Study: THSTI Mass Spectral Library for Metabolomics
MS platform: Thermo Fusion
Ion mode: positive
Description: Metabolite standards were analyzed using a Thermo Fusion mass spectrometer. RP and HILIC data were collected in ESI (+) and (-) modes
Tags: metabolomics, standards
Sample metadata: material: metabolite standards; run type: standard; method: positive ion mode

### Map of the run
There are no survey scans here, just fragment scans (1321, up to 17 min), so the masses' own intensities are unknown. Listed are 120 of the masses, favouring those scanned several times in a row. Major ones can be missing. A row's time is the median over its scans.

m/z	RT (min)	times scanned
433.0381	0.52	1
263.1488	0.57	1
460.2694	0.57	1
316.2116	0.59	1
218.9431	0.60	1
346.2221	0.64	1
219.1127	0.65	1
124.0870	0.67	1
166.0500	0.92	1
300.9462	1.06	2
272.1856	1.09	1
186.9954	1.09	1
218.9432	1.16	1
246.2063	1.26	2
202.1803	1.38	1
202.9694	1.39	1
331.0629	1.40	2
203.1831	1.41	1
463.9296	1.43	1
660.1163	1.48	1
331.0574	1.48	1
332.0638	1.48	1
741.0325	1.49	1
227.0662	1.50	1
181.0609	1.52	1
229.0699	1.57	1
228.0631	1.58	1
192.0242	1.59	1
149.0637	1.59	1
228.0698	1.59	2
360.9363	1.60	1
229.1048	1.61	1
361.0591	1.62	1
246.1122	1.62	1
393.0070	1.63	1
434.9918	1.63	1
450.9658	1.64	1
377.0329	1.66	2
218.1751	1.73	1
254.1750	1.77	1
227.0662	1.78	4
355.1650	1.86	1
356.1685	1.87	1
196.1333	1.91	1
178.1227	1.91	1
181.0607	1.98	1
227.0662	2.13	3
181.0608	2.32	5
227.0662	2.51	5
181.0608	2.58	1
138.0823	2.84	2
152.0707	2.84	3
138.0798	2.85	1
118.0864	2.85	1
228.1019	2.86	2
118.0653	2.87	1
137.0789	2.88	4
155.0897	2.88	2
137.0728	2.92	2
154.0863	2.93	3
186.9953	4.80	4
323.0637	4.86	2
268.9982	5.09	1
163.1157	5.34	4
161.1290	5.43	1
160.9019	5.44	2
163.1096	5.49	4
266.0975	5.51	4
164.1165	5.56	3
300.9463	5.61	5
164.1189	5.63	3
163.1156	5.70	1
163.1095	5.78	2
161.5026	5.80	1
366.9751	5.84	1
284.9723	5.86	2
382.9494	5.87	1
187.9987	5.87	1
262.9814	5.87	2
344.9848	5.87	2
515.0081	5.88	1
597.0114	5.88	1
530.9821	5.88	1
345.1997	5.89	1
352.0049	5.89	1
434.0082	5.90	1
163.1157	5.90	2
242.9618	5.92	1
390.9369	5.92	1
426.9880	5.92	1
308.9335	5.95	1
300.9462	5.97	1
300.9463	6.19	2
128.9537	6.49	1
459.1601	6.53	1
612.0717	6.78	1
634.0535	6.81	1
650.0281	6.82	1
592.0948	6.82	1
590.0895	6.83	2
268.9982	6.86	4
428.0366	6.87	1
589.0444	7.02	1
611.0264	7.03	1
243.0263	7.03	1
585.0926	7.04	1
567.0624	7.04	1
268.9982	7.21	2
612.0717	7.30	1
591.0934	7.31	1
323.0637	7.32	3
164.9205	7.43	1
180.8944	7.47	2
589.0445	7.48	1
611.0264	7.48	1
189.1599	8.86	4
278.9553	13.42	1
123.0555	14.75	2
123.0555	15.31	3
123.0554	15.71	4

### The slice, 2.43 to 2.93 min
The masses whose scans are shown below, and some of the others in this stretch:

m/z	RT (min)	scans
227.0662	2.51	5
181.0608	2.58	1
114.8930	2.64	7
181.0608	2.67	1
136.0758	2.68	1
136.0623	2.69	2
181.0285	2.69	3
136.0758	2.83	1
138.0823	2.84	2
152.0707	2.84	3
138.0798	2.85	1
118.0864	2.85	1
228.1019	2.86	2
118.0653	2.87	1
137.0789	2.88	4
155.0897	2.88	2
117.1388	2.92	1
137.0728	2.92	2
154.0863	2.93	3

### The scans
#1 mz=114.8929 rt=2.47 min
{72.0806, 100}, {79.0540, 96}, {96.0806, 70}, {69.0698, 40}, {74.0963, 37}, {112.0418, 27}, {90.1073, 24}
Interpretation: No annotation.

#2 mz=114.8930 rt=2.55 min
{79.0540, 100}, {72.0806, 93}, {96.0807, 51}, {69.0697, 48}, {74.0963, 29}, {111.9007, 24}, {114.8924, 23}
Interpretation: No annotation.

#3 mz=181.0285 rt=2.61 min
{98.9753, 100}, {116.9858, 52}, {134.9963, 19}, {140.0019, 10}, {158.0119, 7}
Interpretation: Likely calcium adduct ion: CaC6H9N2O2+.

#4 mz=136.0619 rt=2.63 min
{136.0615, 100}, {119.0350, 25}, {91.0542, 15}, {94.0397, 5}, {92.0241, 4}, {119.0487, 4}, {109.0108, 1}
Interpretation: Composition C5H6N5+; not identified further. Class: Imidazopyrimidines.
Peak formulas, by exact mass: 92.0241: C4H2N3+ loss of CH4N2 | 94.0397: C4H4N3+ loss of CH2N2 | 119.0350: C5H3N4+ loss of NH3 | 136.0615: C5H6N5+ precursor

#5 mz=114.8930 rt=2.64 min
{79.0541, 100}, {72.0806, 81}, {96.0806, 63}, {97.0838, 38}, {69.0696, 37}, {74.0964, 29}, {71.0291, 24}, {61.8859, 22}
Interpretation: Not annotated.

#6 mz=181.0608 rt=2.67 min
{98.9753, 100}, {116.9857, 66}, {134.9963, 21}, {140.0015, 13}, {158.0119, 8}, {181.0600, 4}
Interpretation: Composition C8H9N2O3+; not identified further. May be an in-source fragment. Much of the strong signal is not assigned to this ion.

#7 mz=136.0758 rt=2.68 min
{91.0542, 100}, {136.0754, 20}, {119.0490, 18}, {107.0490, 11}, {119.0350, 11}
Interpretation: Composition C8H10NO+; not identified further.
Peak formulas, by exact mass: 91.0542: C7H7+ loss of CH3NO | 107.0490: C7H7O+ loss of CH3N | 119.0490: C8H7O+ loss of NH3 | 136.0754: C8H10NO+ precursor

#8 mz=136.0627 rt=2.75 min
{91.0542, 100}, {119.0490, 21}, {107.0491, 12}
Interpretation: Small ions: 107.0491 C7H7O+, 91.0542 C7H7+. Possible markers: 91.0542 (benzyl or tropylium).

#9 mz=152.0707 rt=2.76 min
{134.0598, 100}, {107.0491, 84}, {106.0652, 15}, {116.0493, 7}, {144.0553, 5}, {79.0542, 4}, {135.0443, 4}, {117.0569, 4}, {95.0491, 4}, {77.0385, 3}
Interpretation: Composition C8H10NO2+; not identified further.
Peak formulas, by exact mass: 79.0542: C6H7+ loss of C2H3NO2 | 106.0652: C7H8N+ loss of CH2O2 | 107.0491: C7H7O+ loss of CH3NO | 116.0493: C8H6N+ loss of 2 H2O | 134.0598: C8H8NO+ loss of H2O | 135.0443: C8H7O2+ loss of NH3

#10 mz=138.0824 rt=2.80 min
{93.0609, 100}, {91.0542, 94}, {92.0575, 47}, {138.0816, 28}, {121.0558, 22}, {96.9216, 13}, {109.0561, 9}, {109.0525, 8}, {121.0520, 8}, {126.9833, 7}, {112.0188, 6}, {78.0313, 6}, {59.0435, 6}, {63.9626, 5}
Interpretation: Composition C8H10NO+; not identified further. The selected precursor is its M+2 isotope peak.

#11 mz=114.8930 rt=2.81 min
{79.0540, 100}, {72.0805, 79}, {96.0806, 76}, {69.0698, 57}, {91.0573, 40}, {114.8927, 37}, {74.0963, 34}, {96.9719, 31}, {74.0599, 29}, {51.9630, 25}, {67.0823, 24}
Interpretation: No annotation.

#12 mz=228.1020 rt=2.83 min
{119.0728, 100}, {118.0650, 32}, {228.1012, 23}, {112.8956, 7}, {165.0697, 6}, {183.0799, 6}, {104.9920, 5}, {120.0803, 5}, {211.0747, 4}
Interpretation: Tentative composition C14H14NO2+.
Peak formulas, by exact mass: 118.0650: C8H8N+ | 119.0728: C8H9N+• | 120.0803: C8H10N+ | 165.0697: C13H9+ loss of CH5NO2 | 183.0799: C13H11O+ loss of CH3NO | 228.1012: C14H14NO2+ precursor

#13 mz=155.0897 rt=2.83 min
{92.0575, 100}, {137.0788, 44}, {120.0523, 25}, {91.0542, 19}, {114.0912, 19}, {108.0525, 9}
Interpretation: Composition C8H12NO2+; not identified further. The selected precursor is its M+1 isotope peak.

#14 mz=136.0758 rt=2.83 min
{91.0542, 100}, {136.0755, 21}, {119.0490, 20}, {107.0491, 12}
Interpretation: Composition C8H10NO+; not identified further.
Peak formulas, by exact mass: 91.0542: C7H7+ loss of CH3NO | 107.0491: C7H7O+ loss of CH3N | 119.0490: C8H7O+ loss of NH3 | 136.0755: C8H10NO+ precursor

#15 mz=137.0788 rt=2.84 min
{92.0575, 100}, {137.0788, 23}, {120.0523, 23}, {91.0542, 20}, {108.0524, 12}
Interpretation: Composition C8H10NO+; not identified further. The selected precursor is its M+1 isotope peak.

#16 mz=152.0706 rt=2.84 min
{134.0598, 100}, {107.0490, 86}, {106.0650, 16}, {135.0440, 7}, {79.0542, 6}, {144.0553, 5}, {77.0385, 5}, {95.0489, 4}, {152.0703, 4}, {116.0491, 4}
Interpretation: Composition C8H10NO2+; not identified further.
Peak formulas, by exact mass: 77.0385: C6H5+ loss of C2H5NO2 | 79.0542: C6H7+ loss of C2H3NO2 | 95.0489: C6H7O+ loss of C2H3NO | 106.0650: C7H8N+ loss of CH2O2 | 107.0490: C7H7O+ loss of CH3NO | 134.0598: C8H8NO+ loss of H2O | 135.0440: C8H7O2+ loss of NH3 | 152.0703: C8H10NO2+ precursor
Possible structures for C8H9NO2 [M+H]+ (probability): Acetaminophen, CC(=O)Nc1ccc(O)cc1, p=0.20 | Mandelamide, NC(=O)C(O)c1ccccc1, p=0.06 | 4-Hydroxyphenylacetamide, NC(=O)Cc1ccc(O)cc1, p=0.04 | not listed, p=0.70

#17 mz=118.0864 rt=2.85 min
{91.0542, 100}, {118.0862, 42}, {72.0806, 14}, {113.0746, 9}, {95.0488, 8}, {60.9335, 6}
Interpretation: Composition C5H12NO2+; not identified further. A better scan would help confirm this.

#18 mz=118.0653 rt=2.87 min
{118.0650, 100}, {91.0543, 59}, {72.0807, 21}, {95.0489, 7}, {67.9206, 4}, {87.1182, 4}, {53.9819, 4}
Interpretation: Composition C8H8N+; not identified further.
Peak formulas, by exact mass: 91.0543: C7H7+ loss of HCN | 118.0650: C8H8N+ precursor

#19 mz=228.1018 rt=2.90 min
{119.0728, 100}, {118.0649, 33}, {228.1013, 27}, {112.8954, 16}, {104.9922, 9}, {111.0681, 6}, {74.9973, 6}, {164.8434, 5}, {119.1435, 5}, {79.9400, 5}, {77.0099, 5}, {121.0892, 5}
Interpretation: Tentative composition C14H14NO2+.
Peak formulas, by exact mass: 118.0649: C8H8N+ | 119.0728: C8H9N+• | 228.1013: C14H14NO2+ precursor
Possible structures for C14H13NO2 [M+H]+ (probability): 2-pyridin-2-yl-3,4-dihydro-2H-chromen-8-ol, Oc1cccc2c1OC(c1ccccn1)CC2, p=0.14 | not listed, p=0.86

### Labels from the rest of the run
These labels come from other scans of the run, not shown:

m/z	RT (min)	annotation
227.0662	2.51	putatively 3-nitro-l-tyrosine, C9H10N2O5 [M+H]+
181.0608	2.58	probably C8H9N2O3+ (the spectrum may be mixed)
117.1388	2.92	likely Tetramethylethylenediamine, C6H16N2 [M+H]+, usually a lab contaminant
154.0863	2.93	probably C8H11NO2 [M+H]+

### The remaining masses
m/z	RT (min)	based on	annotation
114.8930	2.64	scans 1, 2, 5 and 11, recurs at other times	unknown (perhaps background, or a peak's tail)
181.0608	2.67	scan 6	probably C8H9N2O3+ (the spectrum may be mixed)
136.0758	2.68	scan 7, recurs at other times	C8H10NO+ (perhaps background, or a peak's tail)
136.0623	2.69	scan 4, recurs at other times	C5H6N5+ (perhaps background, or a peak's tail)
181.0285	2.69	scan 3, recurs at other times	probably a calcium adduct ion (perhaps background, or a peak's tail)
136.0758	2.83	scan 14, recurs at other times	C8H10NO+ (perhaps background, or a peak's tail)
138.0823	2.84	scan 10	perhaps an isotope peak of C8H10NO+
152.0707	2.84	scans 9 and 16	C8H10NO2+
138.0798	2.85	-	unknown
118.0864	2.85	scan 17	probably C5H12NO2+
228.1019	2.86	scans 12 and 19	tentatively C14H14NO2+
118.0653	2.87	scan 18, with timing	probably [M+H-2H2O]+ of the molecule that gives 154.0863 (C8H11NO2)
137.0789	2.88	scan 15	perhaps an isotope peak of C8H10NO+
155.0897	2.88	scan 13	perhaps an isotope peak of C8H12NO2+
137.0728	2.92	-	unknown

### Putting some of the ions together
- At 2.93 min, 2 masses probably come from one molecule, C8H11NO2: 154.0863 [M+H]+ and 118.0653 [M+H-2H2O]+.